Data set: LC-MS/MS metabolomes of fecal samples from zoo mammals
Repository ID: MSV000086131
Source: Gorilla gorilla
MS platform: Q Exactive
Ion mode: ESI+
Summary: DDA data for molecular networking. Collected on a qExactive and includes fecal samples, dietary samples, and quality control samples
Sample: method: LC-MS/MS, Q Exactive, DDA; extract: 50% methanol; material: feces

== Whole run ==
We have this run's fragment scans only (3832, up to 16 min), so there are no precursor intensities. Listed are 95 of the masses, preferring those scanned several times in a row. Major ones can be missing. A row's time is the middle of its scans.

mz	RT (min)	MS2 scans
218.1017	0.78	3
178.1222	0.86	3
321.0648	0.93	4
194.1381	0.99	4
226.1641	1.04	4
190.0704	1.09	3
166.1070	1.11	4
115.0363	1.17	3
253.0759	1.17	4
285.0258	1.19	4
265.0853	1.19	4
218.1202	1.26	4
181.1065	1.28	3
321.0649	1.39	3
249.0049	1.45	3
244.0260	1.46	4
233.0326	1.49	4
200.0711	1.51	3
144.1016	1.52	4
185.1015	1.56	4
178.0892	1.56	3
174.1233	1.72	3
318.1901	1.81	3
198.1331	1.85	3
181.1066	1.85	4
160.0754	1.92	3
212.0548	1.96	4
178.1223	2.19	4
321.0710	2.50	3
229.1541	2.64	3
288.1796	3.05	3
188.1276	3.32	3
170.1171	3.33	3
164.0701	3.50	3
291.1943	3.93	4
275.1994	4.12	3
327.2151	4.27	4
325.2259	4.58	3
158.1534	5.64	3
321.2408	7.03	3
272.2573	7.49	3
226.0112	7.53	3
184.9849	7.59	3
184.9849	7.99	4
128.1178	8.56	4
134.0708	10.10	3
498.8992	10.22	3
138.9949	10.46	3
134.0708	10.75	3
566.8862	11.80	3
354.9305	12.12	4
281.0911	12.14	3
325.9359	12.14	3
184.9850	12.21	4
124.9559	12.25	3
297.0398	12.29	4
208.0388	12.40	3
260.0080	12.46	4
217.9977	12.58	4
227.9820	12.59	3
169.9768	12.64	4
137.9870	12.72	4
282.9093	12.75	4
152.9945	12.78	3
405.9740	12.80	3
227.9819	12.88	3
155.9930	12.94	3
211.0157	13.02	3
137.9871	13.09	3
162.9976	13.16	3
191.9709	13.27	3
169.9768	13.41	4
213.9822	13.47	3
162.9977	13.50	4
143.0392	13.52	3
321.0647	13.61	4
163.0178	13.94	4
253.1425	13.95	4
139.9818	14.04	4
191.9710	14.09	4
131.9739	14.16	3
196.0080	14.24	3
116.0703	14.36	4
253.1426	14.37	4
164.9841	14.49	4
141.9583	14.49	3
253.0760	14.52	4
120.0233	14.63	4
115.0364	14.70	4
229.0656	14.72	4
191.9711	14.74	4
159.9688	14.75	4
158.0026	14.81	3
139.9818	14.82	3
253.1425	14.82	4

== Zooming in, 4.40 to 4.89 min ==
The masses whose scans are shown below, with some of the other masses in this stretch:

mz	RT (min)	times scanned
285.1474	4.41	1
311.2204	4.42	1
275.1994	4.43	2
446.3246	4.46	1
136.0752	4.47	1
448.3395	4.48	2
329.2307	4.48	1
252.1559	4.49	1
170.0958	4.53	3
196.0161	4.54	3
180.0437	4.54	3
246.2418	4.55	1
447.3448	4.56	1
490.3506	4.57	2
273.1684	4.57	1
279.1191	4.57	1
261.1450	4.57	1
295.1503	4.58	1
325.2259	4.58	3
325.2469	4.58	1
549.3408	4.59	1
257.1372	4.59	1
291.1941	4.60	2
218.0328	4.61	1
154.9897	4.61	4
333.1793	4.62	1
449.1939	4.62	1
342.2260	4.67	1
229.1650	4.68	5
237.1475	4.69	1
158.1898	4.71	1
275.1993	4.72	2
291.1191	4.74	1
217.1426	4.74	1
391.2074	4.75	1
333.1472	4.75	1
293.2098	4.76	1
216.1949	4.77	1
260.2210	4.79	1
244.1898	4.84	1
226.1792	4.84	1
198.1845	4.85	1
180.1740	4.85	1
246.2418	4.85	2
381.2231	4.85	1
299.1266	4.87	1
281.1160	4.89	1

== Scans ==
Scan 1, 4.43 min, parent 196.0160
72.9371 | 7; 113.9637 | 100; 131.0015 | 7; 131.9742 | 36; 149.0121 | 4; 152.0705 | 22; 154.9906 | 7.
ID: Probably not a sample metabolite as such: iron adduct ion, FeC6H10N3O+. Estimated probability 0.86.

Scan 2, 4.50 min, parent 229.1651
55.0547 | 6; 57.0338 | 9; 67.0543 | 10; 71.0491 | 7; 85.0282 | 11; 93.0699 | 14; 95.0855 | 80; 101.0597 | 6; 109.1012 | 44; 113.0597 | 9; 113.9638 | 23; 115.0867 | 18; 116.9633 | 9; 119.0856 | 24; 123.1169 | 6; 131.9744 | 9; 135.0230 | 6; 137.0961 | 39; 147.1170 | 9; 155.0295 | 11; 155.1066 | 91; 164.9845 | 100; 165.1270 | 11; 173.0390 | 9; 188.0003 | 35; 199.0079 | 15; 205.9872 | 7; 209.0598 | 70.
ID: The ion is C10H21N4O2+. A better scan would help confirm this. Estimated probability 0.97.
Chance of each structure for C5H10N2O [2M+H]+:
- N-Nitrosopiperidine (NPIP), O=NN1CCCCC1: 15%
- 1,3-Dimethyl-2-imidazolidinone, CN1CCN(C)C1=O: 6%
- something else: 79%
Fragment ions:
- 115.0867 C5H11N2O+
- 113.0597 C6H9O2+
- 109.1012 C8H13+
- 101.0597 C5H9O2+
- 95.0855 C7H11+
- 93.0699 C7H9+
- 85.0282 C4H5O2+
- 71.0491 C4H7O+
- 67.0543 C5H7+
- 57.0338 C3H5O+
- 55.0547 C4H7+

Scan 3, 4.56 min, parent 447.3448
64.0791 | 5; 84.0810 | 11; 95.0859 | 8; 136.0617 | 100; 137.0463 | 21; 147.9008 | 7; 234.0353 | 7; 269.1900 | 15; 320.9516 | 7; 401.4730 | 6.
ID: Small ions: 136.0617 C5H6N5+, 95.0859 C7H11+, 84.0810 C5H10N+. No formula scored well. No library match.

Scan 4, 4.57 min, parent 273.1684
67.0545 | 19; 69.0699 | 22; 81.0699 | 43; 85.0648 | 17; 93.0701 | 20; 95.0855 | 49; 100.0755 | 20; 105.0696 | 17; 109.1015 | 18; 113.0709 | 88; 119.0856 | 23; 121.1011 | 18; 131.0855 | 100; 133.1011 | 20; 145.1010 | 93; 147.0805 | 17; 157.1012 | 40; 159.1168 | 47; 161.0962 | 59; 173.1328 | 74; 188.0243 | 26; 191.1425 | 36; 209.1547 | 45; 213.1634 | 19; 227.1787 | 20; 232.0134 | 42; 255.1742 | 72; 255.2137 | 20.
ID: Ion formula probably C14H25O5+. Estimated probability 0.53.
Fragment ions:
- 191.1425 C13H19O+
- 173.1328 C13H17+
- 161.0962 C11H13O+
- 159.1168 C12H15+
- 157.1012 C12H13+
- 147.0805 C10H11O+
- 145.1010 C11H13+
- 133.1011 C10H13+
- 131.0855 C10H11+
- 121.1011 C9H13+
- 119.0856 C9H11+
- 109.1015 C8H13+
- 105.0696 C8H9+
- 95.0855 C7H11+
- 93.0701 C7H9+
- 85.0648 C5H9O+
- 81.0699 C6H9+
- 69.0699 C5H9+
- 67.0545 C5H7+

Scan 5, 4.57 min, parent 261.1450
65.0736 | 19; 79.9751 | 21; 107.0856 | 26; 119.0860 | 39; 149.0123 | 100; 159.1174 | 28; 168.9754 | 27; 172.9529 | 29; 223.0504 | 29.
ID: Small ions: 119.0860 C9H11+, 107.0856 C8H11+. No formula scored well. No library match.

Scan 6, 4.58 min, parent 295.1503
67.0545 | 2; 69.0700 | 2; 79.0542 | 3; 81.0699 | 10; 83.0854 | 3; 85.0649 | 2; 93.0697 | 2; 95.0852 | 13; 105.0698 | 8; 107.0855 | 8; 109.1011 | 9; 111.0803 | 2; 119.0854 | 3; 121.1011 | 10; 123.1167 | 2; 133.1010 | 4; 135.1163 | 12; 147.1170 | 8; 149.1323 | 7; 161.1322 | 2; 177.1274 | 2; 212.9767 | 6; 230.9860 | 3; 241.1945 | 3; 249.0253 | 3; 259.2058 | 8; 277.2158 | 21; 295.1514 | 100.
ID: C14H24NaO5+; most likely C14H24O5 as [M+Na]+. No structure assigned. Another ion of the same compound would help confirm this. Estimated probability 0.73.
Fragment ions:
- 295.1514 C14H24NaO5+ (precursor)
- 177.1274 C12H17O+
- 161.1322 C12H17+
- 149.1323 C11H17+
- 147.1170 C11H15+
- 135.1163 C10H15+
- 133.1010 C10H13+
- 123.1167 C9H15+
- 121.1011 C9H13+
- 119.0854 C9H11+
- 111.0803 C7H11O+
- 109.1011 C8H13+
- 107.0855 C8H11+
- 105.0698 C8H9+
- 95.0852 C7H11+
- 93.0697 C7H9+
- 85.0649 C5H9O+
- 83.0854 C6H11+
- 81.0699 C6H9+
- 79.0542 C6H7+
- 69.0700 C5H9+
- 67.0545 C5H7+

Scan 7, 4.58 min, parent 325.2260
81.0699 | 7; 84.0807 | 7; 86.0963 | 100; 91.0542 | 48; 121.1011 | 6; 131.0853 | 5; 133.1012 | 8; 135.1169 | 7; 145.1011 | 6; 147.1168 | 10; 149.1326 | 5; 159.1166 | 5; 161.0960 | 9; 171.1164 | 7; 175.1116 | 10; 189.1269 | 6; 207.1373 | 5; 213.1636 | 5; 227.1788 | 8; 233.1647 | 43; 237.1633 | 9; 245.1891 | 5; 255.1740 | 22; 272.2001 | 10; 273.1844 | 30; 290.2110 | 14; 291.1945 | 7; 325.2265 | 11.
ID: Likely Denatonium, CC[N+](CC)(CC(=O)Nc1c(C)cccc1C)Cc1ccccc1 (C21H29N2O, [M]+). Estimated probability 0.83.
Chance of each structure for C21H29N2O [M]+:
- Denatonium, CC[N+](CC)(CC(=O)Nc1c(C)cccc1C)Cc1ccccc1: 83%
- something else: 17%
Fragment ions:
- 325.2265 C21H29N2O+ (precursor)
- 272.2001 C18H26NO+ (C3H3N lost)
- 255.1740 C18H23O+ (C3H6N2 lost)
- 245.1891 C17H25O+ (C4H4N2 lost)
- 237.1633 C18H21+ (C3H8N2O lost)
- 233.1647 C14H21N2O+ (C7H8 lost)
- 227.1788 C17H23+ (C4H6N2O lost)
- 213.1636 C16H21+
- 189.1269 C13H17O+
- 175.1116 C12H15O+
- 171.1164 C13H15+
- 161.0960 C11H13O+
- 159.1166 C12H15+
- 149.1326 C11H17+
- 147.1168 C11H15+
- 145.1011 C11H13+
- 135.1169 C10H15+
- 133.1012 C10H13+
- 131.0853 C10H11+
- 121.1011 C9H13+
- 91.0542 C7H7+ benzyl/tropylium
- 86.0963 C5H12N+
- 84.0807 C5H10N+
- 81.0699 C6H9+

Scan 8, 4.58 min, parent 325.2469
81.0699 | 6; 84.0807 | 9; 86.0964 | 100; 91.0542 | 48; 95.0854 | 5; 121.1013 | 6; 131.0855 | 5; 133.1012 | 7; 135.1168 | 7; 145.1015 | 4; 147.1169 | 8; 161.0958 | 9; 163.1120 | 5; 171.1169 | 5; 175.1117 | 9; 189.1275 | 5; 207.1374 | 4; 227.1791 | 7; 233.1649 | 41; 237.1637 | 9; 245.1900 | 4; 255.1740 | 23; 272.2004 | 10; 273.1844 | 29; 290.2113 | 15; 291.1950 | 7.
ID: Losses from the precursor: H2O + NH3 to 290.2113. Small ions: 147.1169 C11H15+, 135.1168 C10H15+, 133.1012 C10H13+, 121.1013 C9H13+, 95.0854 C7H11+, 91.0542 C7H7+, 86.0964 C5H12N+, 84.0807 C5H10N+, 81.0699 C6H9+. Formula candidates: C18H33N2O3+ 0.13. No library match.

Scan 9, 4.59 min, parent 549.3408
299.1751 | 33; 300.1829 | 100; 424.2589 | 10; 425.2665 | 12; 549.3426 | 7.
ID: C32H45N4O4+; most likely C32H44N4O4 as [M+H]+. No structure assigned. Estimated probability 0.88. Class: Tetrapyrroles and derivatives. A better scan would help confirm this.
Fragment ions:
- 549.3426 C32H45N4O4+ (precursor)
- 425.2665 C25H35N3O3+•
- 424.2589 C25H34N3O3+
- 300.1829 C18H24N2O2+•
- 299.1751 C18H23N2O2+

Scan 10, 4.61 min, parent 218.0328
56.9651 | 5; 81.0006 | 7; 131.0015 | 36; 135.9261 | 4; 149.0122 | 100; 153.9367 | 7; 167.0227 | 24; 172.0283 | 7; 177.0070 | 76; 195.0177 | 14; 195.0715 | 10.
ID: Likely metal adduct ion. Estimated probability 0.84.

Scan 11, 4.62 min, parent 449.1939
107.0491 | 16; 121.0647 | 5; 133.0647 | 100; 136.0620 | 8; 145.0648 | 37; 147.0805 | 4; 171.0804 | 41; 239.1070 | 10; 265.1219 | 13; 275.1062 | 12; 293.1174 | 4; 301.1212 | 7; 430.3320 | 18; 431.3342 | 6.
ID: C27H29O6+; most likely C27H28O6 as [M+H]+. No structure assigned. Estimated probability 0.88.
Fragment ions:
- 301.1212 C21H17O2+
- 293.1174 C19H17O3+
- 275.1062 C19H15O2+
- 265.1219 C18H17O2+
- 239.1070 C16H15O2+
- 171.0804 C12H11O+
- 147.0805 C10H11O+
- 145.0648 C10H9O+
- 133.0647 C9H9O+
- 121.0647 C8H9O+
- 107.0491 C7H7O+

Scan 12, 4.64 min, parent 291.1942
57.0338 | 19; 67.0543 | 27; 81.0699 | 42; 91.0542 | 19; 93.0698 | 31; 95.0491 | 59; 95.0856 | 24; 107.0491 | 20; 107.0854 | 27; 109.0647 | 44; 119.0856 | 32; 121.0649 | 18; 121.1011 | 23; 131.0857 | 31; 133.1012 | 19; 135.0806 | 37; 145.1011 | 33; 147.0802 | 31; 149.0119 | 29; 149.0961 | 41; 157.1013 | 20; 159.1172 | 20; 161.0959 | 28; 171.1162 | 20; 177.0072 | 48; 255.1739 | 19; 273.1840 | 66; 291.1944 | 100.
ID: The ion is C18H27O3+. Estimated probability 1.00.
Fragment ions:
- 291.1944 C18H27O3+ (precursor)
- 273.1840 C18H25O2+ (H2O lost)
- 255.1739 C18H23O+ (2 H2O lost)
- 171.1162 C13H15+
- 161.0959 C11H13O+
- 159.1172 C12H15+
- 157.1013 C12H13+
- 149.0961 C10H13O+
- 147.0802 C10H11O+
- 145.1011 C11H13+
- 135.0806 C9H11O+
- 133.1012 C10H13+
- 131.0857 C10H11+
- 121.1011 C9H13+
- 121.0649 C8H9O+
- 119.0856 C9H11+
- 109.0647 C7H9O+
- 107.0854 C8H11+
- 107.0491 C7H7O+
- 95.0856 C7H11+
- 95.0491 C6H7O+
- 93.0698 C7H9+
- 91.0542 C7H7+
- 81.0699 C6H9+
- 67.0543 C5H7+
- 57.0338 C3H5O+

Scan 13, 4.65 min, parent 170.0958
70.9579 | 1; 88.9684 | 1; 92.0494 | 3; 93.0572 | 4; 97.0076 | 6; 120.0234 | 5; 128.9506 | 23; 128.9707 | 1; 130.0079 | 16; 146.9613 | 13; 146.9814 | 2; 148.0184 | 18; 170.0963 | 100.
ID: Ion formula probably C12H12N+.

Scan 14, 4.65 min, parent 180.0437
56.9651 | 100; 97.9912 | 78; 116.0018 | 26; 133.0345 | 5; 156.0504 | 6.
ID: Probably not a sample metabolite as such: calcium adduct ion, CaC6H10N3O+. Estimated probability 0.94.

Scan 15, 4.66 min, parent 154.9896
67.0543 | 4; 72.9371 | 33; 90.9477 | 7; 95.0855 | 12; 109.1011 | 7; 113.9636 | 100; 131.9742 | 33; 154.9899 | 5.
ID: Likely inorganic or metal-containing ion. Estimated probability 0.80.

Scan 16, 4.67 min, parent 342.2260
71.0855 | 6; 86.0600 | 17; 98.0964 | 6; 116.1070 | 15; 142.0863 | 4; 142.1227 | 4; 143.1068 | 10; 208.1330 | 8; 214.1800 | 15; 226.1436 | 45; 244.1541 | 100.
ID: Ion formula probably C18H32NO5+. Estimated probability 0.82.
Fragment ions:
- 244.1541 C12H22NO4+ (C6H10O lost)
- 226.1436 C12H20NO3+
- 214.1800 C12H24NO2+
- 208.1330 C12H18NO2+
- 143.1068 C8H15O2+
- 142.1227 C8H16NO+
- 142.0863 C7H12NO2+
- 116.1070 C6H14NO+
- 98.0964 C6H12N+
- 86.0600 C4H8NO+
- 71.0855 C5H11+

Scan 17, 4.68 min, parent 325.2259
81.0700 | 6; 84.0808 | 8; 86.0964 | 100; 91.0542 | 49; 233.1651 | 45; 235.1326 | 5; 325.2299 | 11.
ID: [M]+ of C21H29N2O. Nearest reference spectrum Denatonium, CC[N+](CC)(CC(=O)Nc1c(C)cccc1C)Cc1ccccc1; the fit is partial, so an isomer is as likely. Compound class: Carboxylic acids and derivatives.
Fragment ions:
- 325.2299 C21H29N2O+ (precursor)
- 233.1651 C14H21N2O+ (C7H8 lost)
- 91.0542 C7H7+
- 86.0964 C5H12N+
- 84.0808 C5H10N+

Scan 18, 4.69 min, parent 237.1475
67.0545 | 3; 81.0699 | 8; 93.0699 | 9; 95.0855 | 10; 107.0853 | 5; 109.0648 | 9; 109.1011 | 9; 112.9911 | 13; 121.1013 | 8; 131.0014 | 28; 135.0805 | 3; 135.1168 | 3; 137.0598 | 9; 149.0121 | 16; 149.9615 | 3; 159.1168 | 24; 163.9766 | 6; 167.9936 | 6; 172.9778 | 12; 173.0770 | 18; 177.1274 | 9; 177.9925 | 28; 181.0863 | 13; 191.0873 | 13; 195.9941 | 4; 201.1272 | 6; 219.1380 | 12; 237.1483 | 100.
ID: Ion formula probably C14H21O3+. Estimated probability 0.53.
Fragment ions:
- 237.1483 C14H21O3+ (precursor)
- 219.1380 C14H19O2+ (H2O lost)
- 201.1272 C14H17O+ (2 H2O lost)
- 181.0863 C10H13O3+ (C4H8 lost)
- 177.1274 C12H17O+ (C2H4O2 lost)
- 159.1168 C12H15+ (C2H6O3 lost)
- 137.0598 C8H9O2+
- 135.1168 C10H15+
- 135.0805 C9H11O+
- 121.1013 C9H13+
- 109.1011 C8H13+
- 109.0648 C7H9O+
- 107.0853 C8H11+
- 95.0855 C7H11+
- 93.0699 C7H9+
- 81.0699 C6H9+
- 67.0545 C5H7+

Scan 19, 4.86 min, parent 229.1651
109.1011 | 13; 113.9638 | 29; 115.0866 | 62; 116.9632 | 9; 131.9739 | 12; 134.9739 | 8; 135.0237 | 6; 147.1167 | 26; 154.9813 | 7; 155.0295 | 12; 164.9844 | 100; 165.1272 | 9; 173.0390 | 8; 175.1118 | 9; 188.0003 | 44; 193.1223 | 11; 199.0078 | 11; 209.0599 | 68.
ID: The ion is C10H21N4O2+. A better scan would help confirm this. Some main peaks are unassigned, so the spectrum may be mixed.

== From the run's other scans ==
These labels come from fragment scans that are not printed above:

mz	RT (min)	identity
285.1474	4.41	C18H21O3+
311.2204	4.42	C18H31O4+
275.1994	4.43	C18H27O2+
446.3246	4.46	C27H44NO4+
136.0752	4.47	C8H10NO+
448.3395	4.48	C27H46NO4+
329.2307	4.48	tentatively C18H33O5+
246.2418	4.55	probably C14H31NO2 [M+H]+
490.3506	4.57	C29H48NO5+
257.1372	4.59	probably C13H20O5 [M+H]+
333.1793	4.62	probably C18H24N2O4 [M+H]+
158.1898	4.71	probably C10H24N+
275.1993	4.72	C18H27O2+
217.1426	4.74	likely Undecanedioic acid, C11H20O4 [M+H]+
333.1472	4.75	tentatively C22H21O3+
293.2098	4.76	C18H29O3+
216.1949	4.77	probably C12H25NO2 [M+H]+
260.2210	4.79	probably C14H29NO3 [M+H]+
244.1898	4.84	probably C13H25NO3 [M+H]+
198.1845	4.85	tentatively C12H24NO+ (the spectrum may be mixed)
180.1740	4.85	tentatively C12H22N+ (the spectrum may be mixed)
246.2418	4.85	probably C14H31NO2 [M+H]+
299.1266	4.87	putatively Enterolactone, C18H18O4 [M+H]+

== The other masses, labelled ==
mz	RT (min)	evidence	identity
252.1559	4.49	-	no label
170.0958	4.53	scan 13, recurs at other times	tentatively C12H12N+ (perhaps background, or a peak's tail)
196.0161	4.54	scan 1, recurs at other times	probably an iron adduct ion (perhaps background, or a peak's tail)
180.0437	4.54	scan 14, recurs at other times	probably a calcium adduct ion (perhaps background, or a peak's tail)
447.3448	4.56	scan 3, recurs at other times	no label (perhaps background, or a peak's tail)
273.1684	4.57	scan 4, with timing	probably [M+H]+ of the molecule that gives 295.1503 (C14H24O5)
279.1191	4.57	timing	probably [M+Na]+ of the molecule that gives 257.1372 (C13H20O5)
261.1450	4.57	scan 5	no label
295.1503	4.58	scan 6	probably C14H24O5 [M+Na]+
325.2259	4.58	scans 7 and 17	likely Denatonium, C21H29N2O [M]+, usually a lab contaminant
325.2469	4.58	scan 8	no label
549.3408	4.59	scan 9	probably C32H44N4O4 [M+H]+
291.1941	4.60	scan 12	C18H27O3+
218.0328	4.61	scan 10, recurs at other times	probably a metal adduct ion (perhaps background, or a peak's tail)
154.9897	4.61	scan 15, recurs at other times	probably an inorganic or metal-containing ion (perhaps background, or a peak's tail)
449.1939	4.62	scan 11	probably C27H28O6 [M+H]+
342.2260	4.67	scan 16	tentatively C18H32NO5+
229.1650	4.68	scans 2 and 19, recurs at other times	probably C10H21N4O2+ (perhaps background, or a peak's tail)
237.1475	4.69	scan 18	tentatively C14H21O3+
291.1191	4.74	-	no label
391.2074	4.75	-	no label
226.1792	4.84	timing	probably [M+H-H2O]+ of the molecule that gives 244.1898 (C13H25NO3)
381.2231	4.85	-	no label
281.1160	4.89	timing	probably [M+H-H2O]+ of the molecule that gives 299.1266 (putatively Enterolactone)

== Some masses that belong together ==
- At 4.58 min, 2 masses probably come from one molecule, C14H24O5: 295.1503 [M+Na]+ and 273.1684 [M+H]+.
- At 4.59 min, 2 masses probably come from one molecule, C13H20O5: 257.1372 [M+H]+ and 279.1191 [M+Na]+.
- At 4.84 min, 2 masses probably come from one molecule, C13H25NO3: 244.1898 [M+H]+ and 226.1792 [M+H-H2O]+.
- At 4.87 min, 2 masses probably come from one molecule, putatively Enterolactone (C18H18O4): 299.1266 [M+H]+ and 281.1160 [M+H-H2O]+.